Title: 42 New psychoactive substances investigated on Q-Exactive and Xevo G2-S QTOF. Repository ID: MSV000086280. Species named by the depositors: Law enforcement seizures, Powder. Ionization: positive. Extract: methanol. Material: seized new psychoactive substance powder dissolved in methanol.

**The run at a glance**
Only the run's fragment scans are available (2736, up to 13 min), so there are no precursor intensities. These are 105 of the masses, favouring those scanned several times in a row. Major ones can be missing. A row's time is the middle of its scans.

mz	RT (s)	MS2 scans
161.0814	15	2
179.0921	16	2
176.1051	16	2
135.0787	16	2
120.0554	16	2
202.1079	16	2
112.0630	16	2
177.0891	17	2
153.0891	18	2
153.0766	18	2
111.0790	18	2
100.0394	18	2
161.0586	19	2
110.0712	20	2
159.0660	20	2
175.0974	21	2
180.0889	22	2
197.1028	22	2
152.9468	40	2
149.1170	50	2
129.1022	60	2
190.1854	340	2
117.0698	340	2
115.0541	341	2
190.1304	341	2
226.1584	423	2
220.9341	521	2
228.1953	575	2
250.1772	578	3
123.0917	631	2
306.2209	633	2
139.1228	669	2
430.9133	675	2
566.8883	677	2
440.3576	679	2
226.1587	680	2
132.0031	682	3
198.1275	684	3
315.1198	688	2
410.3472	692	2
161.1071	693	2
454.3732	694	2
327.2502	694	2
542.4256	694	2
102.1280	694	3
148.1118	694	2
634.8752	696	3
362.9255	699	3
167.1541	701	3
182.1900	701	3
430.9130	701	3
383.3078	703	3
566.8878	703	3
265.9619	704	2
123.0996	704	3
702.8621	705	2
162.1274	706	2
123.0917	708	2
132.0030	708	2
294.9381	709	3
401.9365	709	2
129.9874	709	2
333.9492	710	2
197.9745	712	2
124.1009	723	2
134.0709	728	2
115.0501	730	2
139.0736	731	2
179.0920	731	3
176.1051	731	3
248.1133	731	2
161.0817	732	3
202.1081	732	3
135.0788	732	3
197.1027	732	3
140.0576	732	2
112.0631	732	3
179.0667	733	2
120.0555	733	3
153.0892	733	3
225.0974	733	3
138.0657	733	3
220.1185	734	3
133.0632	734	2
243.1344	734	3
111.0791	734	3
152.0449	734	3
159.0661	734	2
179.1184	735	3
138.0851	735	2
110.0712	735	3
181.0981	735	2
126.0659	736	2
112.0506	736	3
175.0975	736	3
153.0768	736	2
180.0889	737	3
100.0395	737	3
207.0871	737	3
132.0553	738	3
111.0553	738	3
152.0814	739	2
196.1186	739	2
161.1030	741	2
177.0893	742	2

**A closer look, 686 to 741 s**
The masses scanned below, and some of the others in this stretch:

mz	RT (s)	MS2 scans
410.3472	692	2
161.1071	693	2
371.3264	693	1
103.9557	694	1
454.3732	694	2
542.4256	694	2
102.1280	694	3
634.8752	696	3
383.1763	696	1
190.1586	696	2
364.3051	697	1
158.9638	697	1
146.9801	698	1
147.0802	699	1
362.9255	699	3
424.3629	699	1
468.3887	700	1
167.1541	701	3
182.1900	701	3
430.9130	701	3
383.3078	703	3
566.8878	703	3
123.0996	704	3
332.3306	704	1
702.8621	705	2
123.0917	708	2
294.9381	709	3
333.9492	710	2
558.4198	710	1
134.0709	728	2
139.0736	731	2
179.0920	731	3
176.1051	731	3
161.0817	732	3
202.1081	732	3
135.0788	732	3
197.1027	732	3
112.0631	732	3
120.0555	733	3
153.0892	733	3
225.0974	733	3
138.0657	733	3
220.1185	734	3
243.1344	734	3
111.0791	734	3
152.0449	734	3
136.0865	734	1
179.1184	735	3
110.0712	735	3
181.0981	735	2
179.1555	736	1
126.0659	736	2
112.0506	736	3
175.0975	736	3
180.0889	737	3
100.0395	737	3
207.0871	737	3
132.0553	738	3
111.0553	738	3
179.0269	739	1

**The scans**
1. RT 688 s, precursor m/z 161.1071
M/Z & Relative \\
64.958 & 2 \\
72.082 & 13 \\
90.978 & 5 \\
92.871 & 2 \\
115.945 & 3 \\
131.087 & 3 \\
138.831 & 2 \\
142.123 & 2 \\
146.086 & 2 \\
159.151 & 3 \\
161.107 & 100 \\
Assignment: Composition C10H13N2+; not identified further. A better scan would help confirm this.

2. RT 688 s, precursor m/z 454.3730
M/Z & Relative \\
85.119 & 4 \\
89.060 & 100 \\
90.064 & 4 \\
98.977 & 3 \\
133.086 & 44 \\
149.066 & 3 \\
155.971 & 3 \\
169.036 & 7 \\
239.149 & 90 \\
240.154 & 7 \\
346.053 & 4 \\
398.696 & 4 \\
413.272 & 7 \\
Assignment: Likely formula C23H48O7 ([M+NH4]+, ion C23H52NO7+).
Peak formulas, by exact mass:
- 89.060 C4H9O2+
- 133.086 C6H13O3+
- 169.036 C4H9O7+
- 239.149 C10H23O6+

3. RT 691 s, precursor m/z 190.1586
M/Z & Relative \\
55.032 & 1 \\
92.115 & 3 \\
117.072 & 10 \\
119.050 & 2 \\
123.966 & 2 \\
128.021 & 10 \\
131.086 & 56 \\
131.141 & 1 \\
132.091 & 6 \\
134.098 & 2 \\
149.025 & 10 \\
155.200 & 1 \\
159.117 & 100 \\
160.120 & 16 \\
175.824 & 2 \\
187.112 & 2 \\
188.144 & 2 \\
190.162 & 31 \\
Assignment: Best ion formula, uncertain: C13H20N+. This spectrum alone may not be enough to confirm it.
Peak formulas, by exact mass:
- 117.072 C9H9+ (C4H11N lost)
- 131.086 C10H11+ (C3H9N lost)
- 159.117 C12H15+ (CH5N lost)
- 190.162 precursor

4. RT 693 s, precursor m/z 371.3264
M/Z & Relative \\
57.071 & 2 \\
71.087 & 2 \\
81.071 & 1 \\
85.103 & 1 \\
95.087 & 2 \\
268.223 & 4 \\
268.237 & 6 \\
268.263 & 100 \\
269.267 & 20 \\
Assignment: Best ion formula, uncertain: C21H43N2O3+.
Peak formulas, by exact mass:
- 268.263 C17H34NO+

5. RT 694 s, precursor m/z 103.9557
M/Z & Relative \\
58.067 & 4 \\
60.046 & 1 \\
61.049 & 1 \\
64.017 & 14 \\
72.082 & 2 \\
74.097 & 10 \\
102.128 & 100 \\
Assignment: Formula: undetermined. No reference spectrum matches.

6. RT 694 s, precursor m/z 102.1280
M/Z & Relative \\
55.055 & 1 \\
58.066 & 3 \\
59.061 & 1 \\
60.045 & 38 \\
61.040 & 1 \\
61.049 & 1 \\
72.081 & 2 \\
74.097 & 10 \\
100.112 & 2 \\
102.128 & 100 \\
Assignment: Composition C6H16N+; not identified further.

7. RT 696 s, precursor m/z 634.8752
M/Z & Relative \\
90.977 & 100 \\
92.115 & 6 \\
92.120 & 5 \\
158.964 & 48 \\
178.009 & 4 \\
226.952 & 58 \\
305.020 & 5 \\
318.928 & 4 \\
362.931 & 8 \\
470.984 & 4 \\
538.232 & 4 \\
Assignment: Likely salt cluster ion.

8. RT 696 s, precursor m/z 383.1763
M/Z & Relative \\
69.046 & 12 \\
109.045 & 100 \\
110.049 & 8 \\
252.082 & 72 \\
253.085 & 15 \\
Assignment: Best ion formula, uncertain: C22H24FN2O3+.
Candidates for C22H23FN2O3 [M+H]+, with the chance of each:
- CC(C)(C)C(NC(=O)c1cn(Cc2ccc(F)cc2)c2ccccc12)C(=O)O: 0.26
- COC(=O)C(NC(=O)c1cn(Cc2ccc(F)cc2)c2ccccc12)C(C)C: 0.06
- something else: 0.68
Peak formulas, by exact mass:
- 69.046 C3H5N2+
- 109.045 C7H6F+

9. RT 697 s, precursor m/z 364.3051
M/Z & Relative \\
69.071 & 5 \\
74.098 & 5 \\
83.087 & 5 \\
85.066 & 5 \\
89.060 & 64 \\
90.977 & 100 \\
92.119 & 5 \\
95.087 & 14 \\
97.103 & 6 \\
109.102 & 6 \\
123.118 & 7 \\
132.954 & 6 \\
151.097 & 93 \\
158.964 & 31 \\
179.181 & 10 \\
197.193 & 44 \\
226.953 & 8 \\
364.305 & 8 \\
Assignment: Likely formula C19H38O5 ([M+NH4]+, ion C19H42NO5+). Some main peaks are unassigned, so the spectrum may be mixed.

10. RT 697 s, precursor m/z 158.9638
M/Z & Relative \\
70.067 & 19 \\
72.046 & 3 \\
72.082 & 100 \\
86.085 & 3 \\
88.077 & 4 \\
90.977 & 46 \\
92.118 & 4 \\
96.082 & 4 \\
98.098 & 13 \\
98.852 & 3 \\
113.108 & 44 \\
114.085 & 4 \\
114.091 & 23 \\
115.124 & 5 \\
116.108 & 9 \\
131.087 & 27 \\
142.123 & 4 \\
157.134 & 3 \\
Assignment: Formula: undetermined. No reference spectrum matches.

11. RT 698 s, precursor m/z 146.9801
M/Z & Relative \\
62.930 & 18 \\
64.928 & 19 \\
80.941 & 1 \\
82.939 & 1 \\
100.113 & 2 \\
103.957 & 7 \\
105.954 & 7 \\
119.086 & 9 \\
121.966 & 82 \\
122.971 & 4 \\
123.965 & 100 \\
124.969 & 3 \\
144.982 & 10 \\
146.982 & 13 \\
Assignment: Likely inorganic or metal-containing ion.

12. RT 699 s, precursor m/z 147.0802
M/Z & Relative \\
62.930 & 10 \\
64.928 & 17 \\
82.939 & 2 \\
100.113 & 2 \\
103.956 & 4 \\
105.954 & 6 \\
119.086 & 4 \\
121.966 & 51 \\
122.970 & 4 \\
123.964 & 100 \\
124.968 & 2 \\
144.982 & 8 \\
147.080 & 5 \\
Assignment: Likely inorganic or metal-containing ion.

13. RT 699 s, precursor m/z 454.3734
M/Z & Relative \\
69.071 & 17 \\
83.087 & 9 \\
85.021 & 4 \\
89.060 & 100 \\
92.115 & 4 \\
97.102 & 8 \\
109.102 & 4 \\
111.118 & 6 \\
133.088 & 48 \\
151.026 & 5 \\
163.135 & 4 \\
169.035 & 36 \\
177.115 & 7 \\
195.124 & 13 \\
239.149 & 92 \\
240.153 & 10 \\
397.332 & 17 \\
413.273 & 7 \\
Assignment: Tentatively CCCCCCCCCCCOCCOCCOCCOCCOCCOCCO or a related isomer (C23H48O7, [M+NH4]+).
Peak formulas, by exact mass:
- 69.071 C5H9+
- 83.087 C6H11+
- 89.060 C4H9O2+
- 97.102 C7H13+
- 109.102 C8H13+
- 111.118 C8H15+
- 133.088 C6H13O3+
- 169.035 C4H9O7+
- 195.124 C8H19O5+
- 239.149 C10H23O6+

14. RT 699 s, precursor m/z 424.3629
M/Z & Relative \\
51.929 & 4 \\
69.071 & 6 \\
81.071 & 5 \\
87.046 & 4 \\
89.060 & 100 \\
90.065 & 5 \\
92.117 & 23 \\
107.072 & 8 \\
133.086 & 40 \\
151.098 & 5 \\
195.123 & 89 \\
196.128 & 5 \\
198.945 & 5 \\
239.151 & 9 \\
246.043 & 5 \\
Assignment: Tentatively Laureth-5, CCCCCCCCCCCCOCCOCCOCCOCCOCCO or a related isomer (C22H46O6, [M+NH4]+). Likely class: Organooxygen compounds.
Candidates for C22H46O6 [M+NH4]+, with the chance of each:
- Laureth-5, CCCCCCCCCCCCOCCOCCOCCOCCOCCO: 0.37
- CCCCCCCCCCC(C)OCCOCCOCCOCCOCCO: 0.16
- something else: 0.47
Peak formulas, by exact mass:
- 69.071 C5H9+
- 81.071 C6H9+
- 87.046 C4H7O2+
- 107.072 C4H11O3+
- 151.098 C6H15O4+
- 195.123 C8H19O5+
- 239.151 C10H23O6+

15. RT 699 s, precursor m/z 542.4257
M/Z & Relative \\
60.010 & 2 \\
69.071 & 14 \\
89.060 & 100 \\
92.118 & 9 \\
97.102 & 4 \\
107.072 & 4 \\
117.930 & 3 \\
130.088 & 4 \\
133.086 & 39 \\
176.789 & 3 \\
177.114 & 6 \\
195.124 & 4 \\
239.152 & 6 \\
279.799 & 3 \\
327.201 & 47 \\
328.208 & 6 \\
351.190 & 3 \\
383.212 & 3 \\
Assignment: Likely formula C27H56O9 ([M+NH4]+, ion C27H60NO9+).
Candidates for C27H56O9 [M+NH4]+, with the chance of each:
- CCCCCCCCCCCOCCOCCOCCOCCOCCOCCOCCOCCO: 0.13
- something else: 0.87
Peak formulas, by exact mass:
- 69.071 C5H9+
- 89.060 C4H9O2+
- 133.086 C6H13O3+
- 177.114 C8H17O4+
- 195.124 C8H19O5+
- 327.201 C14H31O8+

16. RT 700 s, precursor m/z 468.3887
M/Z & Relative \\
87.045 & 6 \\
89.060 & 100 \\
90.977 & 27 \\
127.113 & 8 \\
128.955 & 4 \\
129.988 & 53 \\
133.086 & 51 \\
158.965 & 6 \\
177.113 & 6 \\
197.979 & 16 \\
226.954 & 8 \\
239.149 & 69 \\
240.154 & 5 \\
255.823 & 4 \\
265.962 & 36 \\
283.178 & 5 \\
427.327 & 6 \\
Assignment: Best ion formula, uncertain: C24H54NO7+.
Candidates for C24H50O7 [M+NH4]+, with the chance of each:
- Hexaethylene glycol monododecyl ether, CCCCCCCCCCCCOCCOCCOCCOCCOCCOCCO: 0.21
- CCCCCCCCCCC(C)OCCOCCOCCOCCOCCOCCO (in silico): 0.06
- CCCCCCCC(CCCC)OCCOCCOCCOCCOCCOCCO: 0.03
- something else: 0.70
Peak formulas, by exact mass:
- 87.045 C4H7O2+
- 127.113 C8H15O+
- 239.149 C10H23O6+
- 283.178 C12H27O7+

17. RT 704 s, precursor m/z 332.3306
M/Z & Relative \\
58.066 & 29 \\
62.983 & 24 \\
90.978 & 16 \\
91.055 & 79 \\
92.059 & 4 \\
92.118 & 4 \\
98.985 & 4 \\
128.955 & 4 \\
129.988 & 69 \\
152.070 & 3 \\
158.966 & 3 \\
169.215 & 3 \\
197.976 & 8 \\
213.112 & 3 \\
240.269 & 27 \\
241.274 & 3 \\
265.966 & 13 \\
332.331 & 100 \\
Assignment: Benzyl-dimethyl-tetradecylammonium, CCCCCCCCCCCCCC[N+](C)(C)Cc1ccccc1 or a close isomer (C23H42N, [M]+). Likely class: Benzene and substituted derivatives.
Candidates for C23H42N [M]+, with the chance of each:
- Benzyl-dimethyl-tetradecylammonium, CCCCCCCCCCCCCC[N+](C)(C)Cc1ccccc1: 0.44
- something else: 0.56
Peak formulas, by exact mass:
- 58.066 C3H8N+
- 91.055 C7H7+
- 240.269 C16H34N+ (C7H8 lost)
- 332.331 precursor

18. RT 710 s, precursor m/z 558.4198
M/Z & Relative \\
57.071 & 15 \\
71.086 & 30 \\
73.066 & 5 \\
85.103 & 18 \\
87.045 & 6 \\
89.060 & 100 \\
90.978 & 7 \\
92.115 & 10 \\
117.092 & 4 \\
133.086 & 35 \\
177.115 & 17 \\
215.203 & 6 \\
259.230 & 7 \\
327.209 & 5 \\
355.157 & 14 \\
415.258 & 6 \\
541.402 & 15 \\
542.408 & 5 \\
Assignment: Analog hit: Polidocanol | CCCCCCCCCCCCOCCOCCOCCOCCOCCOCCOCCOCCOCCO | [M+NH4]+ | delta -42.0470 | -C3H6. So [M+NH4]+ of C27H56O10. The formula is firmer than the structure.
Peak formulas, by exact mass:
- 57.071 C4H9+
- 71.086 C5H11+
- 73.066 C4H9O+
- 85.103 C6H13+
- 87.045 C4H7O2+
- 89.060 C4H9O2+
- 117.092 C6H13O2+
- 133.086 C6H13O3+
- 215.203 C13H27O2+
- 415.258 C18H39O10+

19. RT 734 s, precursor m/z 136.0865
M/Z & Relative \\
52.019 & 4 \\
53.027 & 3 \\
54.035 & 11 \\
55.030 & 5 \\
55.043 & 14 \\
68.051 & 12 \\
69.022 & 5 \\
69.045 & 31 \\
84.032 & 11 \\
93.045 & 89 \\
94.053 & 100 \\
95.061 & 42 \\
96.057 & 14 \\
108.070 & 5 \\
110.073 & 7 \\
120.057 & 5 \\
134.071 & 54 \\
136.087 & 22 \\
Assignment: Best ion formula, uncertain: C7H10N3+. This ion alone may not settle the call.
Peak formulas, by exact mass:
- 52.019 C3H2N+ (C4H8N2 lost)
- 54.035 C3H4N+ (C4H6N2 lost)
- 55.030 C2H3N2+ (C5H7N lost)
- 68.051 C4H6N+ (C3H4N2 lost)
- 69.045 C3H5N2+ (C4H5N lost)
- 93.045 C5H5N2+ (C2H5N lost)
- 95.061 C5H7N2+ (C2H3N lost)
- 110.073 C5H8N3+ (C2H2 lost)
- 120.057 C6H6N3+ (CH4 lost)
- 136.087 precursor

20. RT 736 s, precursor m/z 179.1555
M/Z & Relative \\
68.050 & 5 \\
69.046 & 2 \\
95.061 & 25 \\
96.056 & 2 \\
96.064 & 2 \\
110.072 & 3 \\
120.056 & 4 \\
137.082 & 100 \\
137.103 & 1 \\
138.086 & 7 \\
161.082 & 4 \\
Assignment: By mass alone: 95.061 C5H7N2+, 68.050 C4H6N+. Formula: undetermined. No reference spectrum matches.

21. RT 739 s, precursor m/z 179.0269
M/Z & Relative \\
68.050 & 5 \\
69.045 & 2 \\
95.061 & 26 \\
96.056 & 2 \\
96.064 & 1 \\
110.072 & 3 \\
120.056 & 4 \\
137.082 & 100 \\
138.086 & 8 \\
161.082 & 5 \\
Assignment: Formula: undetermined. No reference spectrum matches.

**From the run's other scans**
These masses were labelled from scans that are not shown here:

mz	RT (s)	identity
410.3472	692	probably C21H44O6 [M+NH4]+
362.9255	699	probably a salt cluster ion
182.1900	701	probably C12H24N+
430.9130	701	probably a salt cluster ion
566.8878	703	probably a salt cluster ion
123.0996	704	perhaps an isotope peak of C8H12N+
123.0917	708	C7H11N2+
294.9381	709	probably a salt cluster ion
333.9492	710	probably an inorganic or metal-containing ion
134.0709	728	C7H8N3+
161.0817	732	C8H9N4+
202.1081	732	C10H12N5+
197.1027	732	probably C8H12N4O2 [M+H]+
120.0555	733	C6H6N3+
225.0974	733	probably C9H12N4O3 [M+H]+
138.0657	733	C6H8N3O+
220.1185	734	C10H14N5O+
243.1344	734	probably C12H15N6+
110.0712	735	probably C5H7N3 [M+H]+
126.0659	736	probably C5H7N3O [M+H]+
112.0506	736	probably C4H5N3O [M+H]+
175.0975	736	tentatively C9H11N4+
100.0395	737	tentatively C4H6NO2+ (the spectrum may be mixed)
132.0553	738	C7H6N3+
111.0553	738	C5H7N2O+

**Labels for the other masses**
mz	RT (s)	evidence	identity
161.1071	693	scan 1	probably C10H13N2+
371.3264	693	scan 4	tentatively C21H43N2O3+
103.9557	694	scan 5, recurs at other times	unknown (perhaps background, or a peak's tail)
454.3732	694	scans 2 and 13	tentatively CCCCCCCCCCCOCCOCCOCCOCCOCCOCCO or an isomer, C23H48O7 [M+NH4]+, usually a lab contaminant
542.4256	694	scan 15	probably C27H56O9 [M+NH4]+
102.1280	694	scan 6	probably C6H16N+
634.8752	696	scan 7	probably a salt cluster ion
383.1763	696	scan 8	tentatively C22H24FN2O3+
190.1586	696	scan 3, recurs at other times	tentatively C13H20N+ (perhaps background, or a peak's tail)
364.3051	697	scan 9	probably C19H38O5 [M+NH4]+ (the spectrum may be mixed)
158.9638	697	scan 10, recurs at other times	unknown (perhaps background, or a peak's tail)
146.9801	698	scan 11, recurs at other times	probably an inorganic or metal-containing ion (perhaps background, or a peak's tail)
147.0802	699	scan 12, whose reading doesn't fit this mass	unknown
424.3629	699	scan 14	tentatively Laureth-5 or an isomer, C22H46O6 [M+NH4]+, usually a lab contaminant
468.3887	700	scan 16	tentatively C24H54NO7+
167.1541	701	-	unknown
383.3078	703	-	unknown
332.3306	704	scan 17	Benzyl-dimethyl-tetradecylammonium or an isomer, C23H42N [M]+, usually a lab contaminant
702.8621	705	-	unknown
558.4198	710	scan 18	probably C27H56O10 [M+NH4]+
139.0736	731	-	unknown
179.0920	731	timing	probably [M+H-H2O]+ of the molecule that gives 197.1027 (C8H12N4O2)
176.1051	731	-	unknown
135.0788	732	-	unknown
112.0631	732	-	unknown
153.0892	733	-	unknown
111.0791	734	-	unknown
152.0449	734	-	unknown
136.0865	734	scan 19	tentatively C7H10N3+
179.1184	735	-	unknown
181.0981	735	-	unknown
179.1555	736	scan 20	unknown
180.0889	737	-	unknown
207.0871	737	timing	probably [M+H-H2O]+ of the molecule that gives 225.0974 (C9H12N4O3)
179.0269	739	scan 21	unknown

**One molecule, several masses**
- At 732 s, 2 masses probably come from one molecule, C8H12N4O2: 197.1027 [M+H]+ and 179.0920 [M+H-H2O]+.
- At 733 s, 2 masses probably come from one molecule, C9H12N4O3: 225.0974 [M+H]+ and 207.0871 [M+H-H2O]+.